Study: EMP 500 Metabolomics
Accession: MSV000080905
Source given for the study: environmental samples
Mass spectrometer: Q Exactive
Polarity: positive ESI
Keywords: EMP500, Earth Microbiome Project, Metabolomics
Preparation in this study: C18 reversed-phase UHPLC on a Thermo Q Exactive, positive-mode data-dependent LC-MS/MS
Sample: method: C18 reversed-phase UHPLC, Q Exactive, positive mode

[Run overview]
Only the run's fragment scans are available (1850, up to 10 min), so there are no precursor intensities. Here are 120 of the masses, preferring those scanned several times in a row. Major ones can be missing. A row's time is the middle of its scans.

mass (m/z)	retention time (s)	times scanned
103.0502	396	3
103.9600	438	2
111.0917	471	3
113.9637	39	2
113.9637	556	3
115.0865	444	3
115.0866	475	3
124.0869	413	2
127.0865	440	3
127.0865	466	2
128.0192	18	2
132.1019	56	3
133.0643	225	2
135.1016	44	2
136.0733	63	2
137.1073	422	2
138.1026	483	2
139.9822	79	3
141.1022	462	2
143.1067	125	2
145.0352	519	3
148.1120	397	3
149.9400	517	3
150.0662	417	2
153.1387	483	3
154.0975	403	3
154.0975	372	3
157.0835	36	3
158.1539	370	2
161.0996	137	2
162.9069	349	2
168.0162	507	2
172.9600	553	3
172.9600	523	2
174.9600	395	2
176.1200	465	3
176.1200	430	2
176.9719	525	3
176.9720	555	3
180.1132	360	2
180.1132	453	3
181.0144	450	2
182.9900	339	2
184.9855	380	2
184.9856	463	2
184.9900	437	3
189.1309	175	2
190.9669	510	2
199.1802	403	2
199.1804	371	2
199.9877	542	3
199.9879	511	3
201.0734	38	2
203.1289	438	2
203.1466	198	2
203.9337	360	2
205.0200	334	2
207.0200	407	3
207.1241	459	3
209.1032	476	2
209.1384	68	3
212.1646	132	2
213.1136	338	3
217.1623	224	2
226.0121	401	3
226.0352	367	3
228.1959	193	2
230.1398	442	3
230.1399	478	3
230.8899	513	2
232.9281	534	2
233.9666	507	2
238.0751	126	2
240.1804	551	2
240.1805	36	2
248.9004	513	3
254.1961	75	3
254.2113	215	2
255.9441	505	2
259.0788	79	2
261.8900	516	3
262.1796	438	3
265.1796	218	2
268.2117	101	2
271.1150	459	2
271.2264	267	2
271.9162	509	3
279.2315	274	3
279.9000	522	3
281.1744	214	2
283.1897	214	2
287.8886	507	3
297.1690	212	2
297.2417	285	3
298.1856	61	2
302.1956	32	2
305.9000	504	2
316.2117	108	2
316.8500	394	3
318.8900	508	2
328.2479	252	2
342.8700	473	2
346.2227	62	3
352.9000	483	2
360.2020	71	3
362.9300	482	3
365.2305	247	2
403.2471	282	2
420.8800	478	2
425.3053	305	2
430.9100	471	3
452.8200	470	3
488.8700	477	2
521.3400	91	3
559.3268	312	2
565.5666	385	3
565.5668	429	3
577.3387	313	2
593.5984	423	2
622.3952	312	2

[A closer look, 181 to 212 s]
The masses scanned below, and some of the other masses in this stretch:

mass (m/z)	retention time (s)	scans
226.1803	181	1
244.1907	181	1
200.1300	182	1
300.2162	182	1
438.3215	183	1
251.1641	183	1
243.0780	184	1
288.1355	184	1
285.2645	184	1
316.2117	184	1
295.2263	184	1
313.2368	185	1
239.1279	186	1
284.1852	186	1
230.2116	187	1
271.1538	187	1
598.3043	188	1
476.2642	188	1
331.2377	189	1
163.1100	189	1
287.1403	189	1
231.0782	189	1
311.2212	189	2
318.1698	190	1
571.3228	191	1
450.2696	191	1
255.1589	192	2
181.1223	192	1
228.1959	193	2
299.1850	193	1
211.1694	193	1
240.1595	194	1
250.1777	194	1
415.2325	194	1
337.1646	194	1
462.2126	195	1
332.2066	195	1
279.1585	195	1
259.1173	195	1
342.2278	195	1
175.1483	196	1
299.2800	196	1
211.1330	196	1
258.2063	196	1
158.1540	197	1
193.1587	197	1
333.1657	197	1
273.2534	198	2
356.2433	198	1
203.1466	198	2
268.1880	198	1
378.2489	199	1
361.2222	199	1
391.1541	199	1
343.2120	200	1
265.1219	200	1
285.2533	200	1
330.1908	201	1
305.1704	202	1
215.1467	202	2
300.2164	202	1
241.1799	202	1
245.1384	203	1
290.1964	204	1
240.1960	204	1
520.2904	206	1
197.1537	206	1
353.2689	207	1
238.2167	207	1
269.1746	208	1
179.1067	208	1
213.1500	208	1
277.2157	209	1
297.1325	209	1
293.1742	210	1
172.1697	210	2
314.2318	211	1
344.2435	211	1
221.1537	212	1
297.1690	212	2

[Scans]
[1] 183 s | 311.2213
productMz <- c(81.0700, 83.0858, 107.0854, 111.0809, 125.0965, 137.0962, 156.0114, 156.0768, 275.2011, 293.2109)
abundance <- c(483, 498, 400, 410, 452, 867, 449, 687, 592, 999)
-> The ion is C18H31O4+.

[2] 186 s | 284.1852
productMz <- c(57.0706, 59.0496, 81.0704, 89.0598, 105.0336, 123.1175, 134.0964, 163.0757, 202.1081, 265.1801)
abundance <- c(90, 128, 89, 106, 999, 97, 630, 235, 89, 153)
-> Fragment formulas: 123.1175 C9H15+, 105.0336 C7H5O+, 59.0496 C3H7O+. Best ion formula, uncertain: C15H26NO4+.

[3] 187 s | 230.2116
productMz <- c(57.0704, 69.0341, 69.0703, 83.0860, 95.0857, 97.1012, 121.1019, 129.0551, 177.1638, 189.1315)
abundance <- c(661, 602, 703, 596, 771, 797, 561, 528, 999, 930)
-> Best ion formula, uncertain: C13H28NO2+.

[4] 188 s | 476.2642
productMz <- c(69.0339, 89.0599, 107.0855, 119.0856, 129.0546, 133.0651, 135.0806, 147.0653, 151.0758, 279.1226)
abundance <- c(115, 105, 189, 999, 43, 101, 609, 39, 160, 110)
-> Assigned product ions: 279.1226 C15H19O5+, 151.0758 C9H11O2+, 135.0806 C9H11O+, 119.0856 C9H11+, 107.0855 C8H11+, 69.0339 C4H5O+. Best ion formula, uncertain: C26H38NO7+.

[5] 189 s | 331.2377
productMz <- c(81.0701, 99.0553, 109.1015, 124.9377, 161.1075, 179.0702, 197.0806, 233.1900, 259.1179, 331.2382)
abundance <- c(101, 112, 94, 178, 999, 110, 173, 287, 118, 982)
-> Best ion formula, uncertain: C20H31N2O2+.

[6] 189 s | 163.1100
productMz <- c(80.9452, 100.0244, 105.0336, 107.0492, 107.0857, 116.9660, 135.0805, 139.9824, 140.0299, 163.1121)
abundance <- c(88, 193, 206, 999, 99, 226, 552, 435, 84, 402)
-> Ion C11H15O+, likely [M+H]+ of C11H14O; structure open.

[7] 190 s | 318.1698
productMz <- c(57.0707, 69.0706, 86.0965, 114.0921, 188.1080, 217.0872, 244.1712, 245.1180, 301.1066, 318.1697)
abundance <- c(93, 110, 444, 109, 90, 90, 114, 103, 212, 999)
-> The ion is C18H24NO4+. A better scan would help confirm this.

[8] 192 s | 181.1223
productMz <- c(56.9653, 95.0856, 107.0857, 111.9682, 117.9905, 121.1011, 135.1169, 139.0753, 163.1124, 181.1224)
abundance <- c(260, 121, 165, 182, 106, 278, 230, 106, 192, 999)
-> [M+H]+ of C11H16O2; best candidate, uncertain: Dihydroactinidiolide, CC1(C)CCCC2(C)OC(=O)C=C12.
Structure candidates for C11H16O2 [M+H]+, most likely first: Dihydroactinidiolide, CC1(C)CCCC2(C)OC(=O)C=C12 (0.57); 6,6,8-trimethyl-2-oxabicyclo[3.3.1]non-7-en-3-one, CC1=CC(C)(C)C2CC(=O)OC1C2 (0.03); 5-(but-3-en-1-yl)-3-propylfuran-2(5H)-one, C=CCCC1C=C(CCC)C(=O)O1 (0.03); something else (0.37)

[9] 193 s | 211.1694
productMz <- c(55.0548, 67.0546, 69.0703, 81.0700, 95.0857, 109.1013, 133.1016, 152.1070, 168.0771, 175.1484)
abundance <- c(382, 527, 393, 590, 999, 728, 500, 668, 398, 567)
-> Probably FA 13:1;O, C13H24O3, as [M+H-H2O]+.

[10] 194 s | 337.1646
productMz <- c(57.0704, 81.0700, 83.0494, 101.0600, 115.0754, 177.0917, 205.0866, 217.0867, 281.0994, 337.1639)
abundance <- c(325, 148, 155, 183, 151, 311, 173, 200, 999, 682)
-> Ion C18H25O6+, likely [M+H]+ of C18H24O6; structure open. A better scan would help confirm this.

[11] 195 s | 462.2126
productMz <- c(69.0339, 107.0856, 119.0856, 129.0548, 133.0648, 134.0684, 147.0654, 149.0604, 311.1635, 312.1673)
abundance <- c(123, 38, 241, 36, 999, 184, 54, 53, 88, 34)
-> Ion C24H32NO8+, likely [M+NH4]+ of C24H28O8; structure open.

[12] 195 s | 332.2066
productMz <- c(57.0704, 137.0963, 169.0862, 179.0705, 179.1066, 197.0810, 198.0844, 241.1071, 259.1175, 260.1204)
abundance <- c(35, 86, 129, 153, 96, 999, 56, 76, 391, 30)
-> Ion C16H30NO6+, likely [M+NH4]+ of C16H26O6; structure open. Some main peaks are unassigned, so the spectrum may be mixed.

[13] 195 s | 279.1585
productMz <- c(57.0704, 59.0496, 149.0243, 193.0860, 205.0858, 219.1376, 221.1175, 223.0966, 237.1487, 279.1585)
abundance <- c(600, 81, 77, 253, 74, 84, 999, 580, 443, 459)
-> Assigned ions: 223.0966 C12H15O4+, 221.1175 C13H17O3+, 57.0704 C4H9+. Ion C16H23O4+, likely [M+H]+ of C16H22O4; structure open.

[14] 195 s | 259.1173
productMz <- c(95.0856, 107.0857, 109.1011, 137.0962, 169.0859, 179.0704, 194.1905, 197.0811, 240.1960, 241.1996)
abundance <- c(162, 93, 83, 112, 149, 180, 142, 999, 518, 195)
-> Assigned product ions: 197.0811 C10H13O4+, 179.0704 C10H11O3+, 95.0856 C7H11+. Ion C12H19O6+, likely [M+H]+ of C12H18O6; structure open.

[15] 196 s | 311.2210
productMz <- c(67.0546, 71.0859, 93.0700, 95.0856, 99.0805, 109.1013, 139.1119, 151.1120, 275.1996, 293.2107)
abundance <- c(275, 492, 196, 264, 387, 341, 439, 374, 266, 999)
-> Peaks explained: 293.2107 C18H29O3+, 151.1120 C10H15O+, 109.1013 C8H13+, 99.0805 C6H11O+, 71.0859 C5H11+, 67.0546 C5H7+. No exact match. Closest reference: FA 18:2;O ([M+H]+ 297.2424), shifted by +13.9793 (+O -H2). Ion C18H31O4+, neutral C18H30O4. Probably CH2 oxidized to a carbonyl; the site is not known. The formula is firmer than the structure.

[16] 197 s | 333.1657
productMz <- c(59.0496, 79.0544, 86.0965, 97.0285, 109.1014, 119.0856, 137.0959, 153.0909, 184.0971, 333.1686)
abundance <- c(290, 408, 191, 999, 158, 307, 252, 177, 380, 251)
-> C14H25N2O7+ fits the precursor's mass; [M+H]+ of C14H24N2O7. Structure not assigned.

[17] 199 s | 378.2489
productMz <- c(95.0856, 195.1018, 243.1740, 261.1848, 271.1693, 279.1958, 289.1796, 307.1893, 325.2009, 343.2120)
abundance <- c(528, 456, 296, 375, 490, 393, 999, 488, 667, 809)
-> Ion C18H36NO7+, likely [M+NH4]+ of C18H32O7; structure open. A better scan would help confirm this.

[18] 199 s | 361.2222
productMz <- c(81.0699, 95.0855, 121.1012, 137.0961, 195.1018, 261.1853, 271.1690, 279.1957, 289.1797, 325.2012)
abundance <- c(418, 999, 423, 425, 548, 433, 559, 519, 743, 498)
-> Comes out with scan 17, and together they fit one molecule, C18H32O7, as [M+NH4]+ there and [M+H]+ here. So this ion is probably C18H33O7+.
Structure candidates for C18H32O7 [M+H]+, most likely first: CJ-13, CCCCCCCCCCCCC(C(=O)O)C(O)(CC(=O)O)C(=O)O (0.19); 3-hydroxypentadecane-1,3,4-tricarboxylic acid, CCCCCCCCCCCC(C(=O)O)C(O)(CCC(=O)O)C(=O)O (0.04); something else (0.77)

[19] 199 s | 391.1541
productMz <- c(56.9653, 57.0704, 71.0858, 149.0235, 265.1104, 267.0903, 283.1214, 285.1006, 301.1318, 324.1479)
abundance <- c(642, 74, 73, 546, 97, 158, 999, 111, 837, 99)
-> Small ions: 71.0858 C5H11+, 57.0704 C4H9+.

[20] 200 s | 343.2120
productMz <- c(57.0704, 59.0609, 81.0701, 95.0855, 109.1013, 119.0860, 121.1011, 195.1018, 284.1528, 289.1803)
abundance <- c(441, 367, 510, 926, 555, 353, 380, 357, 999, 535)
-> Elutes with scan 17, and together they fit one molecule, C18H32O7, as [M+NH4]+ there and [M+H-H2O]+ here. So this ion is probably C18H31O6+.

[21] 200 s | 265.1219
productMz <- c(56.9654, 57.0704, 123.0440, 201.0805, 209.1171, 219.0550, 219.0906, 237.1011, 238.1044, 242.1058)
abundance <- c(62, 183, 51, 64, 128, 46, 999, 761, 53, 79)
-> Best ion formula, uncertain: C18H17O2+. Another ion of the same compound would help confirm this. Some main peaks are unassigned, so the spectrum may be mixed.

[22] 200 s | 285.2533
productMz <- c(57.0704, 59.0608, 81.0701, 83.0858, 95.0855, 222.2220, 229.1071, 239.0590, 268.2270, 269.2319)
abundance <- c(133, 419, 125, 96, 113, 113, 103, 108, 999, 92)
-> The ion is C16H33N2O2+.
Structure candidates for C16H29NO2 [M+NH4]+, most likely first: 15-cyanopentadecanoic acid, N#CCCCCCCCCCCCCCCC(=O)O (0.18); something else (0.82)

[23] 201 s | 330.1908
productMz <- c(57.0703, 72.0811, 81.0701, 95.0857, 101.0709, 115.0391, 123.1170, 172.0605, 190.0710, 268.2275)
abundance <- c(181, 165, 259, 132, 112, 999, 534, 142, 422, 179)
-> Assigned ions: 190.0710 C7H12NO5+, 123.1170 C9H15+, 115.0391 C5H7O3+, 81.0701 C6H9+. Best ion formula, uncertain: C16H28NO6+.

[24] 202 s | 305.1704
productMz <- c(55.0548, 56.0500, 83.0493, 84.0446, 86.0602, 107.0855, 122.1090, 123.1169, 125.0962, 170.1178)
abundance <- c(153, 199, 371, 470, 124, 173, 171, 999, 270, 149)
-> Peaks explained: 125.0962 C8H13O+, 123.1169 C9H15+, 84.0446 C4H6NO+, 83.0493 C5H7O+. Level 4: C13H24N2O6 | [M+H]+.

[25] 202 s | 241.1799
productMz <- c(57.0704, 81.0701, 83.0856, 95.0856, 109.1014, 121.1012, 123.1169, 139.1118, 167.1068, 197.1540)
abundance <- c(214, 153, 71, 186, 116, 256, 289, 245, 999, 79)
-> Ion C14H25O3+, likely [M+H]+ of C14H24O3; structure open.

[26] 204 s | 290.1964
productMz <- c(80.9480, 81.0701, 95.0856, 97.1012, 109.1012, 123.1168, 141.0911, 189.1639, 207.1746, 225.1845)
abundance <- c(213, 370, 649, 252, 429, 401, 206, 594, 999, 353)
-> Best ion formula, uncertain: C14H28NO5+. Another ion of the same compound would help confirm this.

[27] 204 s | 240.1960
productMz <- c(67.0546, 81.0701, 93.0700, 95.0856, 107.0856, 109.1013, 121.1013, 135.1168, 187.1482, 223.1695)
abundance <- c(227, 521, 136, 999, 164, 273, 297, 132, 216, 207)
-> The ion is C14H26NO2+.

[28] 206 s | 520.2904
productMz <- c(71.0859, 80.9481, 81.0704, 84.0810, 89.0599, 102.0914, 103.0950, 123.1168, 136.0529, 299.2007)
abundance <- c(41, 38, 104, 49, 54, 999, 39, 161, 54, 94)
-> Candidate ion formulas, none certain: C28H42NO8+, score 0.65. Under C28H42NO8+: fragment formulas: 299.2007 C20H27O2+, 123.1168 C9H15+, 81.0704 C6H9+, 71.0859 C5H11+.

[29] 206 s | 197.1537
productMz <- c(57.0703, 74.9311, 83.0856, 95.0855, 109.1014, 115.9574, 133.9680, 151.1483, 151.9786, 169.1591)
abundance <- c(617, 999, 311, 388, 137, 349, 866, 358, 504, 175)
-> Ion C12H21O2+, likely [M+H]+ of C12H20O2; structure open. Some main peaks are unassigned, so the spectrum may be mixed.

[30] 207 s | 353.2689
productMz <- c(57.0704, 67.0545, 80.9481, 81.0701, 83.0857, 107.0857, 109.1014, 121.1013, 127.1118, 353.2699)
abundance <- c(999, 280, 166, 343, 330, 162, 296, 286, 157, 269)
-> The ion is C21H37O4+.

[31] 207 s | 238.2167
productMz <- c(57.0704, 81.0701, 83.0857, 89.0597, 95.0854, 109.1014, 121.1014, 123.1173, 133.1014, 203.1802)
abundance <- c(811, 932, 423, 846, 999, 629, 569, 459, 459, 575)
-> Ion C15H28NO+, likely [M+NH4]+ of C15H24O; structure open.

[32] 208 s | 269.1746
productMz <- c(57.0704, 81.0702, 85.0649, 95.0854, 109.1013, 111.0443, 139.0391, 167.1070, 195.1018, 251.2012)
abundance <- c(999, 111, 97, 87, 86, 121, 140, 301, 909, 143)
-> The ion is C15H25O4+.

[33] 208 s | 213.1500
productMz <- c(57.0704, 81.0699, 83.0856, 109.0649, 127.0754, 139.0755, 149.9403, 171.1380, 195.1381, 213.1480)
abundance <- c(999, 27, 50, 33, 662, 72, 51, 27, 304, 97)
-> Small ions: 83.0856 C6H11+, 57.0704 C4H9+.

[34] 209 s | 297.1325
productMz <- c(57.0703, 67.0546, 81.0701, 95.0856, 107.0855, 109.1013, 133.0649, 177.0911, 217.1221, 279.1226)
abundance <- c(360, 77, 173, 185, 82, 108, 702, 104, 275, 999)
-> Ion C15H21O6+, likely [M+H]+ of C15H20O6; structure open.

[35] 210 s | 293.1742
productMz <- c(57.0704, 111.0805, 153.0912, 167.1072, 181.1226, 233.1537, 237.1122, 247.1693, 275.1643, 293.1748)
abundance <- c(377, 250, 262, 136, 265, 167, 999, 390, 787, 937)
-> The ion is C17H25O4+.

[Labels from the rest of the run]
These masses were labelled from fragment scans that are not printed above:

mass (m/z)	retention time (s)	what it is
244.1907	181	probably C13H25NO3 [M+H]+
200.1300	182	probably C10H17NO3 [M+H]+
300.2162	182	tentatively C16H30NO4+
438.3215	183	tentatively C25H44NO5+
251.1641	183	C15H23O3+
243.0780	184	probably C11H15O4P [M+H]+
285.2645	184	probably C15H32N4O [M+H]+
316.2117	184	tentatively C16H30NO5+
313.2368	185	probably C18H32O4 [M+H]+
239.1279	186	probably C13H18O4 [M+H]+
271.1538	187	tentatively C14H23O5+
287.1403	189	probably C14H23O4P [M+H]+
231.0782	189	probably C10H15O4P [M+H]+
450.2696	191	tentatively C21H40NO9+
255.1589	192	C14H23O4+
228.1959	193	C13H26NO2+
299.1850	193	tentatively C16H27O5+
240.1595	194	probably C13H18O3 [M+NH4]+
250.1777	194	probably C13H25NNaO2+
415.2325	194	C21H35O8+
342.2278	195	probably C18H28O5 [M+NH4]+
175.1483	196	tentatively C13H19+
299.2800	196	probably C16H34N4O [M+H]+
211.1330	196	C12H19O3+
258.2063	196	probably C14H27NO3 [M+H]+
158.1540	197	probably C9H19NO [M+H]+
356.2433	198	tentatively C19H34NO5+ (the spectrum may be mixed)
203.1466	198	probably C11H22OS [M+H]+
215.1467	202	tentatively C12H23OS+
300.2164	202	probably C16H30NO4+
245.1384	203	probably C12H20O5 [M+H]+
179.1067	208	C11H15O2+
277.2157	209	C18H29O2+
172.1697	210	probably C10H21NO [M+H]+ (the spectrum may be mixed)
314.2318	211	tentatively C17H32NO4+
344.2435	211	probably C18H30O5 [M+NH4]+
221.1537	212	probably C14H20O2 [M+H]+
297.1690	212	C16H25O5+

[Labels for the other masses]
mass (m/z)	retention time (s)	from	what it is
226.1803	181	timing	probably [M+H-H2O]+ of the molecule that gives 244.1907 (C13H25NO3)
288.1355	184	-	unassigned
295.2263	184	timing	probably [M+H-H2O]+ of the molecule that gives 313.2368 (C18H32O4)
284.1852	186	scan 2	tentatively C15H26NO4+
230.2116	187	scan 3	tentatively C13H28NO2+
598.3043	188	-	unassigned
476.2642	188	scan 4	tentatively C26H38NO7+
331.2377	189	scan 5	tentatively C20H31N2O2+
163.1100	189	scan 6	probably C11H14O [M+H]+
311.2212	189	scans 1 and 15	probably C18H30O4 [M+H]+
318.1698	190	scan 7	probably C18H24NO4+
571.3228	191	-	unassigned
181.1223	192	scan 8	tentatively Dihydroactinidiolide, C11H16O2 [M+H]+
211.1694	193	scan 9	likely FA 13:1;O, C13H24O3 [M+H-H2O]+
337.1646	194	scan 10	probably C18H24O6 [M+H]+
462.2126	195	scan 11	probably C24H28O8 [M+NH4]+
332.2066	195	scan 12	probably C16H26O6 [M+NH4]+ (the spectrum may be mixed)
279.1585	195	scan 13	probably C16H22O4 [M+H]+
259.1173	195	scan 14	probably C12H18O6 [M+H]+
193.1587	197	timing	probably [M+H-2H2O]+ of the molecule that gives 211.1694 (likely FA 13:1;O)
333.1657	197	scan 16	probably C14H24N2O7 [M+H]+
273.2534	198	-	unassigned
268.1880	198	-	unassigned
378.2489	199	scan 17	probably C18H32O7 [M+NH4]+
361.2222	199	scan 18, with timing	probably [M+H]+ of the molecule that gives 378.2489 (C18H32O7)
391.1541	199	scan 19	unassigned
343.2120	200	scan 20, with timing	probably [M+H-H2O]+ of the molecule that gives 378.2489 (C18H32O7)
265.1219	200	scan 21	tentatively C18H17O2+ (the spectrum may be mixed)
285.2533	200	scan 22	C16H33N2O2+
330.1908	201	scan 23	tentatively C16H28NO6+
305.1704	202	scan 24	probably C13H24N2O6 [M+H]+
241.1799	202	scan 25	probably C14H24O3 [M+H]+
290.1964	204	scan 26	tentatively C14H28NO5+
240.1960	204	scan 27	C14H26NO2+
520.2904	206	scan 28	unassigned
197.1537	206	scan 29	probably C12H20O2 [M+H]+ (the spectrum may be mixed)
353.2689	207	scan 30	C21H37O4+
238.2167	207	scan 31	probably C15H24O [M+NH4]+
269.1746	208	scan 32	C15H25O4+
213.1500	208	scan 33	unassigned
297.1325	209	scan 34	probably C15H20O6 [M+H]+
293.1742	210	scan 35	C17H25O4+

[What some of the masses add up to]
- At 181 s, 2 masses probably come from one molecule, C13H25NO3: 244.1907 [M+H]+ and 226.1803 [M+H-H2O]+.
- At 185 s, 2 masses probably come from one molecule, C18H32O4: 313.2368 [M+H]+ and 295.2263 [M+H-H2O]+.
- At 193 s, 2 masses probably come from one molecule, likely FA 13:1;O (C13H24O3): 211.1694 [M+H-H2O]+ and 193.1587 [M+H-2H2O]+.
- At 199 s, 3 masses probably come from one molecule, C18H32O7: 378.2489 [M+NH4]+, 361.2222 [M+H]+ and 343.2120 [M+H-H2O]+.